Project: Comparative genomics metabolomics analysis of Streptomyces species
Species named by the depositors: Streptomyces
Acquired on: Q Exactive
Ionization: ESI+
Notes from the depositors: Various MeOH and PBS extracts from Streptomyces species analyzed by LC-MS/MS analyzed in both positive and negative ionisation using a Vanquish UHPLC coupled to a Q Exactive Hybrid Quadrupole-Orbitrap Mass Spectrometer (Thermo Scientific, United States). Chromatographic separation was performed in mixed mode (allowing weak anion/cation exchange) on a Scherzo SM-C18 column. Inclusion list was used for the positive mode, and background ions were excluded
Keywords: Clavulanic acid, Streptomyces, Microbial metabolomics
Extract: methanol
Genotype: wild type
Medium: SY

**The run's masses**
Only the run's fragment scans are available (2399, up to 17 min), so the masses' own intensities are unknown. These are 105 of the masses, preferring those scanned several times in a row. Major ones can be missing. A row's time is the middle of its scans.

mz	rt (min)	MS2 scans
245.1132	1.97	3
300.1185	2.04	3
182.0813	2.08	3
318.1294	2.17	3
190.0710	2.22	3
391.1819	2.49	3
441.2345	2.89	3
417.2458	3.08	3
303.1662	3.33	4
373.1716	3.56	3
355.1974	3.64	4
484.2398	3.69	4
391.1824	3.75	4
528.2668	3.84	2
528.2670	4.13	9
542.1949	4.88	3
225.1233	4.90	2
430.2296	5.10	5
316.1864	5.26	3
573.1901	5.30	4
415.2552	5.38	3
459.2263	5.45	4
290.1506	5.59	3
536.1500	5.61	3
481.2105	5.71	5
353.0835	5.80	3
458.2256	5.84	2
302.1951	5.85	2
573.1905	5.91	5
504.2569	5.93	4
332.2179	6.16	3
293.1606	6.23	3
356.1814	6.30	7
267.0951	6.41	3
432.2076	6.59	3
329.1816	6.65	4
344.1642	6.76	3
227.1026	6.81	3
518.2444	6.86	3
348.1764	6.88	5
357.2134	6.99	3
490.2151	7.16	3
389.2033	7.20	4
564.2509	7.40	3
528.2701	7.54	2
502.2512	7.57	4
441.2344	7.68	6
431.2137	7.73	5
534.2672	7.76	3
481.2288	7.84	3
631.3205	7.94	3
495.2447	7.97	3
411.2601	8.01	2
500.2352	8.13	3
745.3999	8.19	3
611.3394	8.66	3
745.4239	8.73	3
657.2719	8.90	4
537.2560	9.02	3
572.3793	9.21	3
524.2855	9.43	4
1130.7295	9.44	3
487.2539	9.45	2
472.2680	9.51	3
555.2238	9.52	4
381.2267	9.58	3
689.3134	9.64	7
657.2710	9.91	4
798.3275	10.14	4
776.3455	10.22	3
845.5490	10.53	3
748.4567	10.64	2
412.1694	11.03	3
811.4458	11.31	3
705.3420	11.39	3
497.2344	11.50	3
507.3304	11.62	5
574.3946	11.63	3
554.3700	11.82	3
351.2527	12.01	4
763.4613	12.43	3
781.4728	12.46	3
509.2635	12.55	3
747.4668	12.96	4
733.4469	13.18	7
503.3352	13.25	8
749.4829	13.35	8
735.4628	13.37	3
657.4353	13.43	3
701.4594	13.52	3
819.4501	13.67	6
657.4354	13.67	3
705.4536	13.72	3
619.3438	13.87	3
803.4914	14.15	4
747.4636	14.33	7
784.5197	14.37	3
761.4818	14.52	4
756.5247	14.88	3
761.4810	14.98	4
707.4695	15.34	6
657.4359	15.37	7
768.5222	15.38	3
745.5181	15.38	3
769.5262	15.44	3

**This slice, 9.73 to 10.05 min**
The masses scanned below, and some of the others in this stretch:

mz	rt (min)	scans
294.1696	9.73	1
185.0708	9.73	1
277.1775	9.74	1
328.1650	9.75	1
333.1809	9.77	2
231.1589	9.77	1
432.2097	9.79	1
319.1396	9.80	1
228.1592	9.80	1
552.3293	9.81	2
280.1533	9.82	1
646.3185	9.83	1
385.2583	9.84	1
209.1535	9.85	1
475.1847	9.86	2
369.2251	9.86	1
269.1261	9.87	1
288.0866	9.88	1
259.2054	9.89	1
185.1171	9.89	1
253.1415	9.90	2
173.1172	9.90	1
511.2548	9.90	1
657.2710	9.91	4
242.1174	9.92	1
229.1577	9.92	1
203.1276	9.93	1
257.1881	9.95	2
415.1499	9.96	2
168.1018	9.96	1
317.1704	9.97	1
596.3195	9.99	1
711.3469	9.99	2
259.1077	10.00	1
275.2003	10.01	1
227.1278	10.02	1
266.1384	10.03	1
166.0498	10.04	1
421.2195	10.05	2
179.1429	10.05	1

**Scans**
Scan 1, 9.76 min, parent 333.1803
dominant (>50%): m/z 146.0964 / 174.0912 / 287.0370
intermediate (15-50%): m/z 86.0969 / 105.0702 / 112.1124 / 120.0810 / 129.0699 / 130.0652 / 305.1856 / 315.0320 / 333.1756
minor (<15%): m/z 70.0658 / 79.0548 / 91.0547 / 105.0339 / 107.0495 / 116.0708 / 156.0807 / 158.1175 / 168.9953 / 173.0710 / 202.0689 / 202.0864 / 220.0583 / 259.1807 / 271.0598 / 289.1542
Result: Best ion formula, uncertain: C18H25N2O4+. A better scan would help confirm this. (p = 0.70).
Fragment ions: 305.1856 C17H25N2O3+ (CO lost); 289.1542 C16H21N2O3+ (C2H4O lost); 259.1807 C16H23N2O+ (C2H2O3 lost); 202.0864 C12H12NO2+ (C6H13NO2 lost); 174.0912 C11H12NO+ (C7H13NO3 lost); 173.0710 C10H9N2O+ (C8H16O3 lost); 158.1175 C8H16NO2+ (C10H9NO2 lost); 156.0807 C11H10N+ (C7H15NO4 lost); 146.0964 C10H12N+ (C8H13NO4 lost); 130.0652 C9H8N+; 129.0699 C10H9+; 120.0810 C8H10N+; 116.0708 C5H10NO2+; 112.1124 C7H14N+; 107.0495 C7H7O+; 105.0702 C8H9+; 105.0339 C7H5O+; 91.0547 C7H7+; 86.0969 C5H12N+; 79.0548 C6H7+; 70.0658 C4H8N+

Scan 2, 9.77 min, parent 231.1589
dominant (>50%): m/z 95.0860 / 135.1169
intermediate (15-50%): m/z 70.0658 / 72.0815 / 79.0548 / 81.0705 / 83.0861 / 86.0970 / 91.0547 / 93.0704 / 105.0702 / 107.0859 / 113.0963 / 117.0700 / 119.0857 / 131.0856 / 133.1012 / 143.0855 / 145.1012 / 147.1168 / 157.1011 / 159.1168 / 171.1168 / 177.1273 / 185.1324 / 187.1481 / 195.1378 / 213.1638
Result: Neutral losses: 2 H2O to 195.1378, 3 H2O to 177.1273. Small ions: 113.0963 C7H13O+, 95.0860 C7H11+, 86.0970 C5H12N+, 83.0861 C6H11+, 81.0705 C6H9+.

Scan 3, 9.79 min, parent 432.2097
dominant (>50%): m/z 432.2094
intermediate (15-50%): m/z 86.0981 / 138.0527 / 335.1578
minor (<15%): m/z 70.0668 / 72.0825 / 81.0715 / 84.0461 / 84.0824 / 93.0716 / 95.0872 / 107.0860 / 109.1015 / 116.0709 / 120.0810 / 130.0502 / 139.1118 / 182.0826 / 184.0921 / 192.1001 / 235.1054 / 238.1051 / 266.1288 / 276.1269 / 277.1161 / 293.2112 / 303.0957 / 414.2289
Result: C20H31N3NaO6+; most likely C20H31N3O6 as [M+Na]+. No structure assigned. A better scan would help confirm this. (p = 0.74).
Fragment ions: 432.2094 precursor; 335.1578 C15H24N2NaO5+ (C5H7NO lost); 303.0957 C13H16N2NaO5+ (C7H15NO lost); 293.2112 C18H29O3+ (C2H2N3NaO3 lost); 277.1161 C12H18N2NaO4+ (C8H13NO2 lost); 276.1269 C18H16N2O+•; 238.1051 C10H17NNaO4+ (C10H14N2O2 lost); 235.1054 C10H16N2NaO3+ (C10H15NO3 lost); 192.1001 C9H15NNaO2+; 139.1118 C9H15O+; 138.0527 C5H9NNaO2+; 130.0502 C5H8NO3+; 120.0810 C8H10N+; 116.0709 C5H10NO2+; 109.1015 C8H13+; 107.0860 C8H11+

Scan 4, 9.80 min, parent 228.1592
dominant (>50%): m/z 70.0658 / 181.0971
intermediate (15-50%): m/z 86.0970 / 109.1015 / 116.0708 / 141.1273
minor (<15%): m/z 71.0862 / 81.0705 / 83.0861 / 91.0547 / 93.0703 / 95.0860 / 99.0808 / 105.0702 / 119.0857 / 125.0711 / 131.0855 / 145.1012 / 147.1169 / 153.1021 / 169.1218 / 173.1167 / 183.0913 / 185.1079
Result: Best ion formula, uncertain: C12H22NO3+. (p = 0.59).
Fragment ions: 173.1167 C9H17O3+ (C3H5N lost); 169.1218 C10H17O2+ (C2H5NO lost); 147.1169 C11H15+; 145.1012 C11H13+; 141.1273 C9H17O+ (C3H5NO2 lost); 131.0855 C10H11+; 119.0857 C9H11+; 116.0708 C5H10NO2+ (C7H12O lost); 109.1015 C8H13+ (C4H9NO3 lost); 105.0702 C8H9+; 99.0808 C6H11O+ (C6H11NO2 lost); 95.0860 C7H11+ (C5H11NO3 lost); 93.0703 C7H9+ (C5H13NO3 lost); 91.0547 C7H7+; 86.0970 C5H12N+ (C7H10O3 lost); 83.0861 C6H11+ (C6H11NO3 lost); 81.0705 C6H9+ (C6H13NO3 lost); 71.0862 C5H11+ (C7H11NO3 lost); 70.0658 C4H8N+ (C8H14O3 lost)

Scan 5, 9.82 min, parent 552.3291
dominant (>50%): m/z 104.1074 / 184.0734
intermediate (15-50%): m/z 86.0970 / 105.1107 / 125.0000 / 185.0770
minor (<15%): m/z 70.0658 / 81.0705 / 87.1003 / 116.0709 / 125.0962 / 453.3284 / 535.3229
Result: A weak lead: PC 18:1;O, C26H50NO9P, [M+H]+. (p = 0.70).
Fragment ions: 184.0734 C5H15NO4P+; 125.0962 C8H13O+; 125.0000 C2H6O4P+; 116.0709 C5H10NO2+; 104.1074 C5H14NO+; 86.0970 C5H12N+; 81.0705 C6H9+; 70.0658 C4H8N+

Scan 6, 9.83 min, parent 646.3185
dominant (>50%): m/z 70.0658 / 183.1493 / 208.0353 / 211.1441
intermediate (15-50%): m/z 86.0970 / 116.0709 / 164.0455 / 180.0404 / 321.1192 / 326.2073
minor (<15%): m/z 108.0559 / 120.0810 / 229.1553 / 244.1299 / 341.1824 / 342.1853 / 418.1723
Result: Small ions: 164.0455 C7H6N3O2+, 120.0810 C8H10N+, 116.0709 C5H10NO2+, 108.0559 C5H6N3+, 86.0970 C5H12N+.

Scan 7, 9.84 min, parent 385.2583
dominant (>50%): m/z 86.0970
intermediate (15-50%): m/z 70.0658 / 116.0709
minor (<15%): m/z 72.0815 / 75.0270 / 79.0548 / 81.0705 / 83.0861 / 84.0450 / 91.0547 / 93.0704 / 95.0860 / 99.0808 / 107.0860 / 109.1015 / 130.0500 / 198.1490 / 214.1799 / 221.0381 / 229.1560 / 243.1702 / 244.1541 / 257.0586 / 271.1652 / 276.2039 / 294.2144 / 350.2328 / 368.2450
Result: Small ions: 130.0500 C5H8NO3+, 116.0709 C5H10NO2+, 109.1015 C8H13+, 107.0860 C8H11+, 99.0808 C6H11O+, 95.0860 C7H11+, 93.0704 C7H9+, 91.0547 C7H7+, 86.0970 C5H12N+, 84.0450 C4H6NO+, 83.0861 C6H11+, 81.0705 C6H9+, 79.0548 C6H7+.

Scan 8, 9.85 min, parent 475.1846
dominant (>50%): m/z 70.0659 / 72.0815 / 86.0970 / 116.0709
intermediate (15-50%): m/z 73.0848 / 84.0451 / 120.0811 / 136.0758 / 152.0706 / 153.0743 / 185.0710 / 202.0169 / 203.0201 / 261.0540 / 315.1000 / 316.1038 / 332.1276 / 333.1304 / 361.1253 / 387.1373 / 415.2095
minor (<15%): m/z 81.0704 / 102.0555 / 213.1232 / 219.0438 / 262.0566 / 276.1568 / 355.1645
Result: Small ions: 152.0706 C8H10NO2+, 136.0758 C8H10NO+, 120.0811 C8H10N+, 116.0709 C5H10NO2+, 102.0555 C4H8NO2+, 86.0970 C5H12N+, 81.0704 C6H9+.

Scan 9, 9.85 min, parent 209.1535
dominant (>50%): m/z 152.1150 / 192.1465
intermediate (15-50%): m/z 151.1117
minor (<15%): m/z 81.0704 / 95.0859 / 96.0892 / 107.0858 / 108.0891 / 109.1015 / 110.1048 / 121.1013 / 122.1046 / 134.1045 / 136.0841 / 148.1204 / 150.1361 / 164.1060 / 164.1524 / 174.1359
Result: C13H21O2+; most likely C13H20O2 as [M+H]+. No structure assigned. Much of the strong signal is not assigned to this ion.

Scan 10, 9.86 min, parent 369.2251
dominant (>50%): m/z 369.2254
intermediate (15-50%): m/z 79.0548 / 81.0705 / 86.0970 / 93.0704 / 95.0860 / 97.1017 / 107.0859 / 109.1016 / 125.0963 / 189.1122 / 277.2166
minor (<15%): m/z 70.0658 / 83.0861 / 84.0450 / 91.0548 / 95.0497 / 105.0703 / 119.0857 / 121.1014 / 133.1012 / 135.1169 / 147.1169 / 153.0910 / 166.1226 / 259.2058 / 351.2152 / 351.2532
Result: Neutral losses: H2O to 351.2152. Small ions: 166.1226 C10H16NO+, 147.1169 C11H15+, 135.1169 C10H15+, 133.1012 C10H13+, 125.0963 C8H13O+, 121.1014 C9H13+, 119.0857 C9H11+, 109.1016 C8H13+, 107.0859 C8H11+, 105.0703 C8H9+, 97.1017 C7H13+, 95.0860 C7H11+, 95.0497 C6H7O+, 93.0704 C7H9+, 91.0548 C7H7+, 86.0970 C5H12N+, 84.0450 C4H6NO+, 83.0861 C6H11+, 81.0705 C6H9+, 79.0548 C6H7+.

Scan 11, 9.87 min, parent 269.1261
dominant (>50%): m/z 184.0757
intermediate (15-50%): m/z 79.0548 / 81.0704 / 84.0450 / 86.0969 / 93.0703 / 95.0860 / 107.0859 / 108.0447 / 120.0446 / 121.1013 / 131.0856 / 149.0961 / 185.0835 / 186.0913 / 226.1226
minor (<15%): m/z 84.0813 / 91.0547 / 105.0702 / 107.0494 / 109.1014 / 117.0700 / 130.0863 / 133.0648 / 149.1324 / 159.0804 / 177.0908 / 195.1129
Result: Small ions: 159.0804 C11H11O+, 149.1324 C11H17+, 149.0961 C10H13O+, 131.0856 C10H11+, 130.0863 C6H12NO2+, 121.1013 C9H13+, 117.0700 C9H9+, 109.1014 C8H13+, 108.0447 C6H6NO+, 107.0859 C8H11+, 107.0494 C7H7O+, 105.0702 C8H9+, 95.0860 C7H11+, 93.0703 C7H9+, 91.0547 C7H7+, 86.0969 C5H12N+, 84.0813 C5H10N+, 84.0450 C4H6NO+, 81.0704 C6H9+, 79.0548 C6H7+.

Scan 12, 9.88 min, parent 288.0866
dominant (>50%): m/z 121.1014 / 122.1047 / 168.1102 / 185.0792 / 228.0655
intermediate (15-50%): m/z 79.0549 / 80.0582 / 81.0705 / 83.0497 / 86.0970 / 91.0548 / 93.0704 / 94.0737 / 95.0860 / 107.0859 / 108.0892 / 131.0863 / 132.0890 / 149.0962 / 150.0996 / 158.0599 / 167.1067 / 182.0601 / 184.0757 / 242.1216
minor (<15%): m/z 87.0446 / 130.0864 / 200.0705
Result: Neutral losses: C2H4O2 to 228.0655. Small ions: 158.0599 C10H8NO+, 130.0864 C6H12NO2+, 107.0859 C8H11+, 95.0860 C7H11+, 93.0704 C7H9+, 91.0548 C7H7+, 87.0446 C4H7O2+, 86.0970 C5H12N+, 83.0497 C5H7O+, 81.0705 C6H9+.

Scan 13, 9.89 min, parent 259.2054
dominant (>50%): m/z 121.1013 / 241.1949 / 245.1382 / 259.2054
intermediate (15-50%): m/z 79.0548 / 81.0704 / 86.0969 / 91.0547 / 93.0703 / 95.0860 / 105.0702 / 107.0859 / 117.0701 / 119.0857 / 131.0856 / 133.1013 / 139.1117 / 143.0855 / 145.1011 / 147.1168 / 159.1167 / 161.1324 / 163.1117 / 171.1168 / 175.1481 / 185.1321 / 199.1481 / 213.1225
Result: Neutral losses: H2O to 241.1949. Small ions: 171.1168 C13H15+, 163.1117 C11H15O+, 161.1324 C12H17+, 159.1167 C12H15+, 147.1168 C11H15+, 145.1011 C11H13+, 143.0855 C11H11+, 139.1117 C9H15O+, 133.1013 C10H13+, 131.0856 C10H11+, 121.1013 C9H13+, 119.0857 C9H11+, 117.0701 C9H9+, 107.0859 C8H11+, 105.0702 C8H9+, 95.0860 C7H11+, 93.0703 C7H9+, 91.0547 C7H7+, 81.0704 C6H9+, 79.0548 C6H7+.

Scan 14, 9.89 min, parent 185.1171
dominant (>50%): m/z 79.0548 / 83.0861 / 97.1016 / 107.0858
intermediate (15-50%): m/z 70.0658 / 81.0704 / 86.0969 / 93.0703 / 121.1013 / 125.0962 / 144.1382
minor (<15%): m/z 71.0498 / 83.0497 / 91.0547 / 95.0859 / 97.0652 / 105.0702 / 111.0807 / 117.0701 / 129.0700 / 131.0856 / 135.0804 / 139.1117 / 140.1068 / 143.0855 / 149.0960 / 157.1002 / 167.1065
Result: Neutral losses: 2 H2O to 149.0960, C2H4O2 to 125.0962, CH2O2 + H2O to 121.1013. Small ions: 139.1117 C9H15O+, 125.0962 C8H13O+, 121.1013 C9H13+, 107.0858 C8H11+, 97.1016 C7H13+, 95.0859 C7H11+, 93.0703 C7H9+, 83.0861 C6H11+, 83.0497 C5H7O+, 81.0704 C6H9+, 79.0548 C6H7+.

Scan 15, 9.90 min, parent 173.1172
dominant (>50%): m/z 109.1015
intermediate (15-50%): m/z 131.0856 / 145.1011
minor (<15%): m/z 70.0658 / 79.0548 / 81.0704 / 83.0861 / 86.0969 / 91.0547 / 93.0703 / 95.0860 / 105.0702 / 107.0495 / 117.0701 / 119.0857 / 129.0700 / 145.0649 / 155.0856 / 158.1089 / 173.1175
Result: C9H17O3+; most likely C9H16O3 as [M+H]+. No structure assigned. (p = 0.93).
Chance of each structure for C9H16O3 [M+H]+: FA 9:1+1O, O=CCCCCCCCC(=O)O, p=7%; 8-oxo-nonanoic acid, CC(=O)CCCCCCC(=O)O, p=3%; other, p=90%
Fragment ions: 173.1175 precursor; 119.0857 C9H11+ (3 H2O lost); 109.1015 C8H13+ (CH2O2 + H2O lost); 107.0495 C7H7O+; 105.0702 C8H9+; 95.0860 C7H11+ (C2H6O3 lost); 93.0703 C7H9+; 91.0547 C7H7+; 83.0861 C6H11+ (C3H6O3 lost); 81.0704 C6H9+ (C3H8O3 lost); 79.0548 C6H7+

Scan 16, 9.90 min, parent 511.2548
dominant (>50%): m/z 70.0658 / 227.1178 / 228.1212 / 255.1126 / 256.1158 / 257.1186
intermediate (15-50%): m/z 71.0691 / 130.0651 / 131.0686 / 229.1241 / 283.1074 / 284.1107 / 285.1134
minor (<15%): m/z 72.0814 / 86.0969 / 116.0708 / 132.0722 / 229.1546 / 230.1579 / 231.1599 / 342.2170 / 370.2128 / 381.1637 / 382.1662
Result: C27H35N4O6+; most likely C27H34N4O6 as [M+H]+. No structure assigned. (p = 0.77).
Fragment ions: 382.1662 C22H24NO5+ (C5H11N3O lost); 370.2128 C21H28N3O3+ (C6H7NO3 lost); 285.1134 C17H17O4+; 283.1074 C16H15N2O3+; 257.1186 C16H17O3+; 255.1126 C15H15N2O2+; 229.1546 C11H21N2O3+; 228.1212 C9H16N4O3+•; 227.1178 C14H15N2O+; 130.0651 C9H8N+; 116.0708 C5H10NO2+; 86.0969 C5H12N+; 72.0814 C4H10N+; 70.0658 C4H8N+

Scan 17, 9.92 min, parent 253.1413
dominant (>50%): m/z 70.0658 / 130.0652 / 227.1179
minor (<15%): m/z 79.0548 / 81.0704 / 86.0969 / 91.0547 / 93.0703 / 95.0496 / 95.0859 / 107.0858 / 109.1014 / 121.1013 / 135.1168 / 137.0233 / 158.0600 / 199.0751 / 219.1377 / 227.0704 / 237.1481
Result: Small ions: 130.0652 C9H8N+, 95.0859 C7H11+, 86.0969 C5H12N+, 81.0704 C6H9+.

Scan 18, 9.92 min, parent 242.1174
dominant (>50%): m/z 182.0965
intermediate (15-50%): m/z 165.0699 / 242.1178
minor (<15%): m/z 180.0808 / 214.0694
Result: The ion is C15H16NO2+. (p = 1.00).
Fragment ions: 242.1178 precursor; 182.0965 C13H12N+ (C2H4O2 lost); 180.0808 C13H10N+ (C2H6O2 lost); 165.0699 C13H9+ (C2H7NO2 lost)

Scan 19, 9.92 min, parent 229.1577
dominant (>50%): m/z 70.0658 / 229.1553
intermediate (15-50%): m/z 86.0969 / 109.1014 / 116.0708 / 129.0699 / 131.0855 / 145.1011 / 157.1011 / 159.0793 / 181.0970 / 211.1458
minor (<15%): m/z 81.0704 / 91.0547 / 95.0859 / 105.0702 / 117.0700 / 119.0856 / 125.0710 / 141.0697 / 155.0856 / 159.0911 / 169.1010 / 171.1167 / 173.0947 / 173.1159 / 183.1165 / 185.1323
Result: Neutral losses: C4H8 to 173.0947. Small ions: 171.1167 C13H15+, 169.1010 C13H13+, 157.1011 C12H13+, 155.0856 C12H11+, 145.1011 C11H13+, 141.0697 C11H9+, 131.0855 C10H11+, 129.0699 C10H9+, 119.0856 C9H11+, 117.0700 C9H9+, 109.1014 C8H13+, 105.0702 C8H9+, 95.0859 C7H11+, 91.0547 C7H7+, 81.0704 C6H9+.

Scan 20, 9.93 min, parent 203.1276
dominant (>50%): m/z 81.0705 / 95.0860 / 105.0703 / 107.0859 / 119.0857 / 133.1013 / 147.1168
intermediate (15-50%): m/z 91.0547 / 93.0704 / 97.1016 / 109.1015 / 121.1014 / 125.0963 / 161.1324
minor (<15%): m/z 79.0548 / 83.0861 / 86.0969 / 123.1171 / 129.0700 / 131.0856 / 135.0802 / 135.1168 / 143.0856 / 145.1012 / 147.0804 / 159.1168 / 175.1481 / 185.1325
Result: C10H19O4+; most likely C10H18O4 as [M+H]+. No structure assigned. (p = 0.95).
Chance of each structure for C10H18O4 [M+H]+: COC(=O)CCCCCCCC(=O)O, p=15%; Sebacic acid, O=C(O)CCCCCCCCC(=O)O, p=15%; other, p=70%
Fragment ions: 135.0802 C9H11O+; 131.0856 C10H11+; 125.0963 C8H13O+ (C2H6O3 lost); 123.1171 C9H15+ (CH4O4 lost); 121.1014 C9H13+; 119.0857 C9H11+; 109.1015 C8H13+ (C2H6O4 lost); 107.0859 C8H11+; 105.0703 C8H9+; 97.1016 C7H13+ (C3H6O4 lost); 95.0860 C7H11+ (C3H8O4 lost); 93.0704 C7H9+; 91.0547 C7H7+; 83.0861 C6H11+ (C4H8O4 lost); 81.0705 C6H9+ (C4H10O4 lost); 79.0548 C6H7+

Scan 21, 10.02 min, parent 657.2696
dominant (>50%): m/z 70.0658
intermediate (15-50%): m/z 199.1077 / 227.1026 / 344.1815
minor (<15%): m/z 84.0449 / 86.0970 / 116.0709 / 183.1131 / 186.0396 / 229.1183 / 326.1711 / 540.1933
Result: Small ions: 86.0970 C5H12N+, 84.0449 C4H6NO+.

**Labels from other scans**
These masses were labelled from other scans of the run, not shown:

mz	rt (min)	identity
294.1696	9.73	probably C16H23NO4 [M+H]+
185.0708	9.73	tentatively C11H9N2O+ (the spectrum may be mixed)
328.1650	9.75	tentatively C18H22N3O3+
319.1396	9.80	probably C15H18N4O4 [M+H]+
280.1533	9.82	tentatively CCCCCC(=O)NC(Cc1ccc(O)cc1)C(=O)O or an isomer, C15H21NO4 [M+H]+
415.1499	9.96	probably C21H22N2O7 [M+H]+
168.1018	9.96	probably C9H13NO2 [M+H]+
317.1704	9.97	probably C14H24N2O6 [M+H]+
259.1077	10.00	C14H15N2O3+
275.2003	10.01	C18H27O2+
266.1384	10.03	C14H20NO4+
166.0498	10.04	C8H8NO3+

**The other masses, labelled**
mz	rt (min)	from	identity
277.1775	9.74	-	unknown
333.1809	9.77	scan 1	tentatively C18H25N2O4+
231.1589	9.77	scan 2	unknown
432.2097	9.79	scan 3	probably C20H31N3O6 [M+Na]+
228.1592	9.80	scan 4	tentatively C12H22NO3+
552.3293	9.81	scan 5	tentatively PC 18:1;O, C26H50NO9P [M+H]+
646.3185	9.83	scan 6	unknown
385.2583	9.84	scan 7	unknown
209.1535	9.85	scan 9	probably C13H20O2 [M+H]+ (the spectrum may be mixed)
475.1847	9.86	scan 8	unknown
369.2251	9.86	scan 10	unknown
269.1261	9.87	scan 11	unknown
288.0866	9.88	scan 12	unknown
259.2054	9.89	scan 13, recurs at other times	unknown (perhaps background, or a peak's tail)
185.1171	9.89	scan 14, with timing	probably [M+H-H2O]+ of the molecule that gives 203.1276 (C10H18O4)
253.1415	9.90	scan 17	unknown
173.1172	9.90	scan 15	probably C9H16O3 [M+H]+
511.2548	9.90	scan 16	probably C27H34N4O6 [M+H]+
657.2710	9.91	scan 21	unknown
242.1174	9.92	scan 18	C15H16NO2+
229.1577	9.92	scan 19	unknown
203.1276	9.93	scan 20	probably C10H18O4 [M+H]+
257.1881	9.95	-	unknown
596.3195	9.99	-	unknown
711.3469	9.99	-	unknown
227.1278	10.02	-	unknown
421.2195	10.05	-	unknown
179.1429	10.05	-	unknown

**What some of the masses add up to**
- At 9.93 min, 2 masses probably come from one molecule, C10H18O4: 203.1276 [M+H]+ and 185.1171 [M+H-H2O]+.